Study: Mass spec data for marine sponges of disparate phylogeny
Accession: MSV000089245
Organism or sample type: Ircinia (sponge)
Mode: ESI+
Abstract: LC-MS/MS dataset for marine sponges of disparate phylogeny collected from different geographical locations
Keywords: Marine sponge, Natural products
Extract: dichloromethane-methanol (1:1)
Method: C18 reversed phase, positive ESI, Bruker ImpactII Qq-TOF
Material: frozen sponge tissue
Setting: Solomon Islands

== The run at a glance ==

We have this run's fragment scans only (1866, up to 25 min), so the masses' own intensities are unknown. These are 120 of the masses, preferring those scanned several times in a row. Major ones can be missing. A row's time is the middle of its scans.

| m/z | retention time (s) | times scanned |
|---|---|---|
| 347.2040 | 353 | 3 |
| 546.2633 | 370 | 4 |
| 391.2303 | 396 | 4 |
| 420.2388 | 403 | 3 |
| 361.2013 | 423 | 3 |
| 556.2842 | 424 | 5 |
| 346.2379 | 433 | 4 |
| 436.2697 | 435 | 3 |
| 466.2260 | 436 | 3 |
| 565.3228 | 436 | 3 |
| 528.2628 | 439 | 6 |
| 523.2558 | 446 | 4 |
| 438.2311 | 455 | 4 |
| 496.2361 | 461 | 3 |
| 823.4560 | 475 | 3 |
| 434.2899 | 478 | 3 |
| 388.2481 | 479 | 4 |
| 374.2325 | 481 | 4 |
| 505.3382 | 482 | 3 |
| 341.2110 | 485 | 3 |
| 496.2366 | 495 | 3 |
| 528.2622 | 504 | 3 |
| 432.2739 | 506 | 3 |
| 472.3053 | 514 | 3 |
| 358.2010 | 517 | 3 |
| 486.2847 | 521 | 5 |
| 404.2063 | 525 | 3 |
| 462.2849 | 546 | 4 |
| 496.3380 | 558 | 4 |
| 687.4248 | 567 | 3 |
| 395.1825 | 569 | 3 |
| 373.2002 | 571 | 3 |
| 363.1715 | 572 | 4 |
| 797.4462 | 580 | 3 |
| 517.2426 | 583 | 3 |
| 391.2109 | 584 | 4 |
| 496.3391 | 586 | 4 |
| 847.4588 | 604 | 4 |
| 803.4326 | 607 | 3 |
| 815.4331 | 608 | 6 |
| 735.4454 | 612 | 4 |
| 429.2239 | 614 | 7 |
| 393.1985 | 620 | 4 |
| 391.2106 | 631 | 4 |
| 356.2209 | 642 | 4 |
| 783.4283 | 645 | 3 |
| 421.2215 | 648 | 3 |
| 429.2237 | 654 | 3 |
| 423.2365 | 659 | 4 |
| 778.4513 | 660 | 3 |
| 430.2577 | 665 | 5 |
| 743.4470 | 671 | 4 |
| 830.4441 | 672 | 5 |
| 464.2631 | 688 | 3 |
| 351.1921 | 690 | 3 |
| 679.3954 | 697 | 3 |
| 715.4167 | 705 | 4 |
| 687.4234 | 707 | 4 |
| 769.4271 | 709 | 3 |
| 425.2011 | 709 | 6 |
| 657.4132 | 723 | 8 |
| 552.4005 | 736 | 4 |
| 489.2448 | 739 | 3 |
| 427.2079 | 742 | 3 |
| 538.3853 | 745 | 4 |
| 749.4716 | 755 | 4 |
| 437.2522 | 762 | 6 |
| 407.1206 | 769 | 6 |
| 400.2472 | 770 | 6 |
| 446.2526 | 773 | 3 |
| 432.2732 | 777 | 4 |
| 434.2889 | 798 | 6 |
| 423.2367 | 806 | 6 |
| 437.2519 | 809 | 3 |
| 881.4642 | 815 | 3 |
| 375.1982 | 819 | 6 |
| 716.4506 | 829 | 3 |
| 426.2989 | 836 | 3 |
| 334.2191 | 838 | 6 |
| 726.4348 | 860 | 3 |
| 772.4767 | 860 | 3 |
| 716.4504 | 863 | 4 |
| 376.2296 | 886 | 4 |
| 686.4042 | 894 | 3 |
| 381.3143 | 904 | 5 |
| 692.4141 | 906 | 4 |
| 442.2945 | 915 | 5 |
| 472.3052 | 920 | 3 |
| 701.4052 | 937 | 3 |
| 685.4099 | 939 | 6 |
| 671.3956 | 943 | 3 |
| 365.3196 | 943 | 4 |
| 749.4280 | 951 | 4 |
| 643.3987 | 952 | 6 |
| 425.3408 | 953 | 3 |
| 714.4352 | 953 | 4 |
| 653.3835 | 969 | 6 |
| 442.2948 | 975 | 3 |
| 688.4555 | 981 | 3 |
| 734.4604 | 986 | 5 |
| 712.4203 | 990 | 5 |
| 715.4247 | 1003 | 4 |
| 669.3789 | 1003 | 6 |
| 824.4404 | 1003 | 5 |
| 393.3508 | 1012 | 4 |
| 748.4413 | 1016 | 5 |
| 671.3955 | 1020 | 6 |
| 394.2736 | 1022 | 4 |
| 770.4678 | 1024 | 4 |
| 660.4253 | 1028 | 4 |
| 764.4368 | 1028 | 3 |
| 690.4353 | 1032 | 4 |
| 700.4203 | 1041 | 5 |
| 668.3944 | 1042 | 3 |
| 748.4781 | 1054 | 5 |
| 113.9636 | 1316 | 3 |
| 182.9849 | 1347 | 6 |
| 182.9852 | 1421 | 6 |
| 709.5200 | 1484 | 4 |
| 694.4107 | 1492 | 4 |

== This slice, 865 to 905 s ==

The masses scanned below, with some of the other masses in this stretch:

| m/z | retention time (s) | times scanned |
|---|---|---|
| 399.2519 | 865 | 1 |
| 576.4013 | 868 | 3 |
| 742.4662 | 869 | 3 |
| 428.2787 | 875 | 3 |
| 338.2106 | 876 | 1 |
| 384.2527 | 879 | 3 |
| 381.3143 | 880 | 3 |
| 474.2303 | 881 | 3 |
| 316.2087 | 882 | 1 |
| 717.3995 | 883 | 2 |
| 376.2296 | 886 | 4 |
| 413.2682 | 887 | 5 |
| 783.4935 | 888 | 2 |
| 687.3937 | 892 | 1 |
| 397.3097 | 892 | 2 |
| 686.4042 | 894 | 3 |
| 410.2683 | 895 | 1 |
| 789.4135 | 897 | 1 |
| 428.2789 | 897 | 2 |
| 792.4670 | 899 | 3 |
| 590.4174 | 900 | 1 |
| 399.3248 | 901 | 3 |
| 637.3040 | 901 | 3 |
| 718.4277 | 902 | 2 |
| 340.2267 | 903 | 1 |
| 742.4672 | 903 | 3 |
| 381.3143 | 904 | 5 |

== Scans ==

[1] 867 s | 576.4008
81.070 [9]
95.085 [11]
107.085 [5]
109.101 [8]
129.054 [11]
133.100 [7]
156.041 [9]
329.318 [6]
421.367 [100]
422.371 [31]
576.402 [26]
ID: Tentative composition C30H59NO7P+.
Annotated peaks: 81.070 C6H9+ | 95.085 C7H11+ | 107.085 C8H11+ | 109.101 C8H13+ | 129.054 C6H9O3+ | 133.100 C10H13+ | 156.041 C3H11NO4P+ | 329.318 C24H41+ | 421.367 C27H49O3+ | 576.402 C30H59NO7P+ precursor

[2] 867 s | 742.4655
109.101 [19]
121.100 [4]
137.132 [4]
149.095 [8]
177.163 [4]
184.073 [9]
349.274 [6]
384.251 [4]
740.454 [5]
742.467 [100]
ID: Small ions: 121.100 C9H13+, 109.101 C8H13+. Formula: undetermined. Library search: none.

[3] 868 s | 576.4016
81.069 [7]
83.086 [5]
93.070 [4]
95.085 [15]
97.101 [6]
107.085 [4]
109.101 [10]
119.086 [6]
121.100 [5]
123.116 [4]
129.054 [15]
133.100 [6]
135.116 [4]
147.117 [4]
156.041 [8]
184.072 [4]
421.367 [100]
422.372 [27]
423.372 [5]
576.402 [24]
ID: Tentative composition C30H59NO7P+.
Annotated peaks: 81.069 C6H9+ | 83.086 C6H11+ | 93.070 C7H9+ | 95.085 C7H11+ | 97.101 C7H13+ | 109.101 C8H13+ | 119.086 C9H11+ | 121.100 C9H13+ | 129.054 C6H9O3+ | 133.100 C10H13+ | 147.117 C11H15+ | 156.041 C3H11NO4P+ | 421.367 C27H49O3+ | 576.402 C30H59NO7P+ precursor

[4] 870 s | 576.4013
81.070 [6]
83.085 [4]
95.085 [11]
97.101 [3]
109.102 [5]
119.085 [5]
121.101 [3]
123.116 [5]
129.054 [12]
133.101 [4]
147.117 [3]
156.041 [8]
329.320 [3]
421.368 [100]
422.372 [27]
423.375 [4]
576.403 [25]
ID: Tentative composition C30H59NO7P+.
Annotated peaks: 81.070 C6H9+ | 83.085 C6H11+ | 95.085 C7H11+ | 119.085 C9H11+ | 123.116 C9H15+ | 129.054 C6H9O3+ | 133.101 C10H13+ | 156.041 C3H11NO4P+ | 421.368 C27H49O3+ | 576.403 C30H59NO7P+ precursor

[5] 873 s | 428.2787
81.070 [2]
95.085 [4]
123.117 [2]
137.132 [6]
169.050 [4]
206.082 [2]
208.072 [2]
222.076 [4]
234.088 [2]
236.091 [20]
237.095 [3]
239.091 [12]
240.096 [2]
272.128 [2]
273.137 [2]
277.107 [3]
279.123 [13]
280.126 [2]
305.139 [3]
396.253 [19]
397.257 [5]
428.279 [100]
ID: Neutral losses: CH4O to 396.253. Small ions: 123.117 C9H15+, 95.085 C7H11+, 81.070 C6H9+. Formula candidates: C26H38NO4+ 0.33. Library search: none.

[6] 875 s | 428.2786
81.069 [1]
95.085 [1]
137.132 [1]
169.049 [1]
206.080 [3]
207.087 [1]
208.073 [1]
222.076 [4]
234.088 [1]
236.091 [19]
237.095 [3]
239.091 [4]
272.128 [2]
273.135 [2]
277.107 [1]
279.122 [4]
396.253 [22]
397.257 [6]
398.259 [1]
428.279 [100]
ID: Neutral losses: CH4O to 396.253. Formula: undetermined. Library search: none.

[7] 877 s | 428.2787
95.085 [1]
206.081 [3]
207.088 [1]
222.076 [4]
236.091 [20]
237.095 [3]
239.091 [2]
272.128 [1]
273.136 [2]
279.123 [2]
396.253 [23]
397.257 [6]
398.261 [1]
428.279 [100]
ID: Neutral losses: CH4O to 396.253. Formula candidates: C26H38NO4+ 0.60. The first would be C26H37NO4 as [M+H]+. Under C26H38NO4+: fragments: 396.253 C25H34NO3+, 272.128 C16H18NO3+, 236.091 C12H14NO4+, 222.076 C11H12NO4+, 206.081 C11H12NO3+. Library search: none.

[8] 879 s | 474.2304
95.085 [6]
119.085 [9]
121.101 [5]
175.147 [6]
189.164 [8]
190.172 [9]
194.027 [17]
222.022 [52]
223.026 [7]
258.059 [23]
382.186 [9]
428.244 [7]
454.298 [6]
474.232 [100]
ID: Small ions: 121.101 C9H13+, 119.085 C9H11+, 95.085 C7H11+. Formula candidates: C26H36NO5S+ 0.35; C20H37NNaO10+ 0.13. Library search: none.

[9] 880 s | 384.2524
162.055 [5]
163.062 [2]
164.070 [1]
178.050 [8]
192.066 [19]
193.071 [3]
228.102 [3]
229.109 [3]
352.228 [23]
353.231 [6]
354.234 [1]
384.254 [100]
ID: Likely formula C24H33NO3 ([M+H]+, ion C24H34NO3+).
Annotated peaks: 162.055 C9H8NO2+ | 178.050 C9H8NO3+ | 192.066 C10H10NO3+ | 228.102 C14H14NO2+ | 352.228 C23H30NO2+ | 384.254 C24H34NO3+ precursor

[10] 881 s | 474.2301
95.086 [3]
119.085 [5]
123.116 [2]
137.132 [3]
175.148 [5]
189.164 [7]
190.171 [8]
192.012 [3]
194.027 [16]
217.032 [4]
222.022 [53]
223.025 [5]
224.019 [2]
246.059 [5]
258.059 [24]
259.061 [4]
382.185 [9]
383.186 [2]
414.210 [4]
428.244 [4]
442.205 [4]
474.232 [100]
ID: Small ions: 119.085 C9H11+, 95.086 C7H11+. Formula candidates: C26H36NO5S+ 0.38. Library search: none.

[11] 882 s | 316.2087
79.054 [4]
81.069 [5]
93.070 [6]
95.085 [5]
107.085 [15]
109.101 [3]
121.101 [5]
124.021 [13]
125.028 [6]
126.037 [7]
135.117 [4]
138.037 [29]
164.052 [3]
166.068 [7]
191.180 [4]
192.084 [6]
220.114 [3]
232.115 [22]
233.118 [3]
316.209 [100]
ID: Tentative composition C20H30NS+.
Annotated peaks: 79.054 C6H7+ | 81.069 C6H9+ | 93.070 C7H9+ | 95.085 C7H11+ | 107.085 C8H11+ | 109.101 C8H13+ | 121.101 C9H13+ | 124.021 C6H6NS+ | 126.037 C6H8NS+ | 135.117 C10H15+ | 138.037 C7H8NS+ | 164.052 C9H10NS+ | 166.068 C9H12NS+ | 191.180 C14H23+ | 192.084 C11H14NS+ | 220.114 C13H18NS+ | 232.115 C14H18NS+ | 316.209 C20H30NS+ precursor

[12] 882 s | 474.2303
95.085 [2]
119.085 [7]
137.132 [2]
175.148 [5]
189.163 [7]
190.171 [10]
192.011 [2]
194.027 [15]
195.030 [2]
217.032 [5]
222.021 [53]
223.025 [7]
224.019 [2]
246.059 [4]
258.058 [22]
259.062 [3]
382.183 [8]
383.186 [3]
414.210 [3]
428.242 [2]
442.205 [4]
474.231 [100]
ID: Small ions: 119.085 C9H11+. Formula candidates: C26H36NO5S+ 0.36; C20H37NNaO10+ 0.09. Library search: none.

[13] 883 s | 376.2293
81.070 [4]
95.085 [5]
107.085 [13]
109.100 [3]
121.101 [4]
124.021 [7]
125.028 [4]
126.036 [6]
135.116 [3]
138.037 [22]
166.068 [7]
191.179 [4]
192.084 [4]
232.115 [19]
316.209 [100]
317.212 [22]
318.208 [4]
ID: Likely formula C22H33NO2S ([M+H]+, ion C22H34NO2S+).
Annotated peaks: 81.070 C6H9+ | 95.085 C7H11+ | 107.085 C8H11+ | 121.101 C9H13+ | 124.021 C6H6NS+ | 126.036 C6H8NS+ | 138.037 C7H8NS+ | 166.068 C9H12NS+ | 191.179 C14H23+ | 232.115 C14H18NS+ | 316.209 C20H30NS+

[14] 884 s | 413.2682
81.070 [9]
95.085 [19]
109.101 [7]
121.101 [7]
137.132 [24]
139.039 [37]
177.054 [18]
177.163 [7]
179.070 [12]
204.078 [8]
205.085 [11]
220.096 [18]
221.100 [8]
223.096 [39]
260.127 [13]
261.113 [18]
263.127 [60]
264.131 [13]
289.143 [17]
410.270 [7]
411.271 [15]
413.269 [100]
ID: Tentative composition C26H37O4+.
Annotated peaks: 81.070 C6H9+ | 95.085 C7H11+ | 109.101 C8H13+ | 121.101 C9H13+ | 139.039 C7H7O3+ | 177.054 C10H9O3+ | 179.070 C10H11O3+ | 205.085 C12H13O3+ | 223.096 C12H15O4+ | 261.113 C15H17O4+ | 263.127 C15H19O4+ | 289.143 C17H21O4+ | 413.269 C26H37O4+ precursor

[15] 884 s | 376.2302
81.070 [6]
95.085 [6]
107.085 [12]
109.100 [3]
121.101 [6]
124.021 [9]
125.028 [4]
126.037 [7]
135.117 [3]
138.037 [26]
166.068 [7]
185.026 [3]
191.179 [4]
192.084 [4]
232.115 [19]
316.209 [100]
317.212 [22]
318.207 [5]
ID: Likely formula C22H33NO2S ([M+H]+, ion C22H34NO2S+).
Annotated peaks: 81.070 C6H9+ | 95.085 C7H11+ | 107.085 C8H11+ | 121.101 C9H13+ | 124.021 C6H6NS+ | 126.037 C6H8NS+ | 138.037 C7H8NS+ | 166.068 C9H12NS+ | 192.084 C11H14NS+ | 232.115 C14H18NS+ | 316.209 C20H30NS+

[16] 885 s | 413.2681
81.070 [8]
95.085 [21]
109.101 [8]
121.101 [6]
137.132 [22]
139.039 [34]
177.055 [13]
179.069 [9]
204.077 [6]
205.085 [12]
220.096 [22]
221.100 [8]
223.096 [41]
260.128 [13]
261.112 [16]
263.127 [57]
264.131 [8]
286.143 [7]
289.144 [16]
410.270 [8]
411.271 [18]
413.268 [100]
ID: Tentative composition C26H37O4+.
Annotated peaks: 81.070 C6H9+ | 95.085 C7H11+ | 109.101 C8H13+ | 121.101 C9H13+ | 139.039 C7H7O3+ | 177.055 C10H9O3+ | 179.069 C10H11O3+ | 205.085 C12H13O3+ | 223.096 C12H15O4+ | 261.112 C15H17O4+ | 263.127 C15H19O4+ | 289.144 C17H21O4+ | 413.268 C26H37O4+ precursor

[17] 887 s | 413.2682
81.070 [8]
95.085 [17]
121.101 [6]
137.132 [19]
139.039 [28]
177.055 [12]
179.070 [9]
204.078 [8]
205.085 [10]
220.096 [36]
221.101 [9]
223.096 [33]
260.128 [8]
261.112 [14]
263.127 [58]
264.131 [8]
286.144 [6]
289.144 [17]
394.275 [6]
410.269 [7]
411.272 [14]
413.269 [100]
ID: Tentative composition C26H37O4+.
Annotated peaks: 81.070 C6H9+ | 95.085 C7H11+ | 121.101 C9H13+ | 139.039 C7H7O3+ | 177.055 C10H9O3+ | 179.070 C10H11O3+ | 205.085 C12H13O3+ | 223.096 C12H15O4+ | 261.112 C15H17O4+ | 263.127 C15H19O4+ | 289.144 C17H21O4+ | 413.269 C26H37O4+ precursor

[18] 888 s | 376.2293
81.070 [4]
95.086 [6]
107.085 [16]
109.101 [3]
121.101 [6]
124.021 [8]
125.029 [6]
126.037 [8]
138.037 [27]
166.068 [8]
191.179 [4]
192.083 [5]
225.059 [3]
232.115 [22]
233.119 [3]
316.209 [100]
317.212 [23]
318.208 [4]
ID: Likely formula C22H33NO2S ([M+H]+, ion C22H34NO2S+).
Annotated peaks: 81.070 C6H9+ | 95.086 C7H11+ | 107.085 C8H11+ | 121.101 C9H13+ | 124.021 C6H6NS+ | 126.037 C6H8NS+ | 138.037 C7H8NS+ | 166.068 C9H12NS+ | 191.179 C14H23+ | 192.083 C11H14NS+ | 232.115 C14H18NS+ | 316.209 C20H30NS+

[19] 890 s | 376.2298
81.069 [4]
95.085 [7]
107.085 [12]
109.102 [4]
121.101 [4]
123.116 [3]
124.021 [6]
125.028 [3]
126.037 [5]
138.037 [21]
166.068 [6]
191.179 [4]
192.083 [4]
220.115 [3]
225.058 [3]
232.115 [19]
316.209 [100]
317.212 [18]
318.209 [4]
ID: Likely formula C22H33NO2S ([M+H]+, ion C22H34NO2S+).
Annotated peaks: 81.069 C6H9+ | 95.085 C7H11+ | 107.085 C8H11+ | 121.101 C9H13+ | 124.021 C6H6NS+ | 126.037 C6H8NS+ | 138.037 C7H8NS+ | 166.068 C9H12NS+ | 191.179 C14H23+ | 232.115 C14H18NS+ | 316.209 C20H30NS+

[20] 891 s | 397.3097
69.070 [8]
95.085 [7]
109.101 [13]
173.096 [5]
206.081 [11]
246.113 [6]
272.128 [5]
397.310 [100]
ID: Tentative composition C27H41O2+.
Chance of each structure for C27H40O2 [M+H]+: CC1CCC(c2ccc(OC(=O)C3CCC(C4CCC(C)CC4)CC3)cc2)CC1, p=0.26 | CC(CCC1OC1(C)C)C1CCC2C3C=CC4=CC(=O)CCC4(C)C3CCC12C, p=0.13 | CC(C)=CCCC(C)=CCCCC(C)(O)CCc1cc(C)c2c(c1)CC=C(C)O2, p=0.04 | not listed, p=0.57
Annotated peaks: 69.070 C5H9+ | 95.085 C7H11+ | 109.101 C8H13+ | 173.096 C12H13O+ | 397.310 C27H41O2+ precursor

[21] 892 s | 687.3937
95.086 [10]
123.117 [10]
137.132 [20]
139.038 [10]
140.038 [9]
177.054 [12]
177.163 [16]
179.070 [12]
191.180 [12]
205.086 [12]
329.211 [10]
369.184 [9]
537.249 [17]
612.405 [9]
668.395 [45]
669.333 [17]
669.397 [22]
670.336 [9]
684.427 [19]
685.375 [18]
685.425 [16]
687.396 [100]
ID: Small ions: 123.117 C9H15+, 95.086 C7H11+. Formula: undetermined. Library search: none.

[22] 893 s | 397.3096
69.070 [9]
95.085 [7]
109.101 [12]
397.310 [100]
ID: Likely formula C27H40O2 ([M+H]+, ion C27H41O2+).
Chance of each structure for C27H40O2 [M+H]+: CC1CCC(c2ccc(OC(=O)C3CCC(C4CCC(C)CC4)CC3)cc2)CC1, p=0.37 | CC(CCC1OC1(C)C)C1CCC2C3C=CC4=CC(=O)CCC4(C)C3CCC12C, p=0.17 | CC(C)CCCC(C)C1CCC2C3C4OC4C4=CC(=O)C=CC4(C)C3CCC12C, p=0.07 | not listed, p=0.39
Annotated peaks: 69.070 C5H9+ | 95.085 C7H11+ | 109.101 C8H13+ | 397.310 C27H41O2+ precursor

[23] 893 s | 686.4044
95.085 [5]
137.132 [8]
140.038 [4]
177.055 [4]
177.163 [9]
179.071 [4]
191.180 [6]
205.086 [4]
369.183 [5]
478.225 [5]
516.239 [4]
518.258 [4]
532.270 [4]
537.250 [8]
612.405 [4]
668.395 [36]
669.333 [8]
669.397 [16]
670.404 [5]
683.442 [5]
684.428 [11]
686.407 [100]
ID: Neutral losses: H2O to 668.395, C2H2O3 to 612.405. Small ions: 95.085 C7H11+. Formula: undetermined. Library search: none.

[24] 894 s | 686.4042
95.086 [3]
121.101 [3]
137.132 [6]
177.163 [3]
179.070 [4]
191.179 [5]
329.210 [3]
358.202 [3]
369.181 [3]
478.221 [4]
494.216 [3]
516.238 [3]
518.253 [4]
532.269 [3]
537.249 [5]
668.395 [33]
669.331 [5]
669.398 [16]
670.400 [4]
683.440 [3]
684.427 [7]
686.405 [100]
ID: Neutral losses: H2O to 668.395. Formula candidates: C42H56NO7+ 0.54. The first would be C42H55NO7 as [M+H]+. Under C42H56NO7+: fragments: 668.395 C42H54NO6+, 532.269 C32H38NO6+, 518.253 C31H36NO6+, 516.238 C31H34NO6+, 494.216 C28H32NO7+, 478.221 C28H32NO6+, 369.181 C26H25O2+, 358.202 C21H28NO4+, 329.210 C21H29O3+, 191.179 C14H23+, 179.070 C10H11O3+, 121.101 C9H13+, 95.086 C7H11+. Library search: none.

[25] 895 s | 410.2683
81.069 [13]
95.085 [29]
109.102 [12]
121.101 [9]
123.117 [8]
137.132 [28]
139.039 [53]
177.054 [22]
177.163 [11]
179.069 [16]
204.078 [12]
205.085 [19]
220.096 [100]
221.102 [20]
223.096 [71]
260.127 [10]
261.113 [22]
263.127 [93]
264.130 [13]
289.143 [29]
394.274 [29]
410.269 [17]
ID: Small ions: 123.117 C9H15+, 121.101 C9H13+, 109.102 C8H13+, 95.085 C7H11+. Formula candidates: C19H41NO6P+ 0.11. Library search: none.

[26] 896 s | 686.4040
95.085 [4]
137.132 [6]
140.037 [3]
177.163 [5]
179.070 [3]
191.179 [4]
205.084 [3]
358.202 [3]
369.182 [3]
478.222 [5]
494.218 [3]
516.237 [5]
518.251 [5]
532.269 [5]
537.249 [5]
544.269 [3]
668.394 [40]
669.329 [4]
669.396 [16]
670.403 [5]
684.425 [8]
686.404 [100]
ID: Neutral losses: H2O to 668.394. Formula candidates: C42H56NO7+ 0.55; C40H57NNaO7+ 0.08. The first would be C42H55NO7 as [M+H]+. Under C42H56NO7+: assigned ions: 668.394 C42H54NO6+, 544.269 C33H38NO6+, 532.269 C32H38NO6+, 518.251 C31H36NO6+, 516.237 C31H34NO6+, 494.218 C28H32NO7+, 478.222 C28H32NO6+, 369.182 C26H25O2+, 358.202 C21H28NO4+, 205.084 C12H13O3+, 191.179 C14H23+, 179.070 C10H11O3+, 95.085 C7H11+. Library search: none.

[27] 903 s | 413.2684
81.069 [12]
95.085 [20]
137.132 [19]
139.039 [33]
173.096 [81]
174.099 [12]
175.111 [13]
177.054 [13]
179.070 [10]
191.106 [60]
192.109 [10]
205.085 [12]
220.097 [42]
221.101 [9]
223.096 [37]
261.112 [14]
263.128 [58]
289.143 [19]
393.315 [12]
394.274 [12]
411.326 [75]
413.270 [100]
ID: Small ions: 95.085 C7H11+, 81.069 C6H9+. Formula: undetermined. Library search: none.

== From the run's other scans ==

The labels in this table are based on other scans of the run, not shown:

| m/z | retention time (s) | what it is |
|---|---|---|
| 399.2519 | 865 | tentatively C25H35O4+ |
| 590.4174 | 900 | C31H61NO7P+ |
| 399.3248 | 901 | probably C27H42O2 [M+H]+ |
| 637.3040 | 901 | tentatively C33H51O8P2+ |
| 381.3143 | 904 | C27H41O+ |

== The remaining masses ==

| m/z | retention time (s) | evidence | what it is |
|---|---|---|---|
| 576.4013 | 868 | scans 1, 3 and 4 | tentatively C30H59NO7P+ |
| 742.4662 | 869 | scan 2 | unknown |
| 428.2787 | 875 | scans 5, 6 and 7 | unknown |
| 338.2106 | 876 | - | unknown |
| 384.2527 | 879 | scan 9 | probably C24H33NO3 [M+H]+ |
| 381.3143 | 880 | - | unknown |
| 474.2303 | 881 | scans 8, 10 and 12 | unknown |
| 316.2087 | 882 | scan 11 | tentatively C20H30NS+ |
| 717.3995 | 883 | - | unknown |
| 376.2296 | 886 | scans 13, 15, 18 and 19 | probably C22H33NO2S [M+H]+ |
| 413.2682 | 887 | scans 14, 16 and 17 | tentatively C26H37O4+ |
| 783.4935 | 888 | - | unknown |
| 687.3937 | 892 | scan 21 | unknown |
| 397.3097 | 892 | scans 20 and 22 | probably C27H40O2 [M+H]+ |
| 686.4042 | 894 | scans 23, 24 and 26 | unknown |
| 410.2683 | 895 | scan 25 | unknown |
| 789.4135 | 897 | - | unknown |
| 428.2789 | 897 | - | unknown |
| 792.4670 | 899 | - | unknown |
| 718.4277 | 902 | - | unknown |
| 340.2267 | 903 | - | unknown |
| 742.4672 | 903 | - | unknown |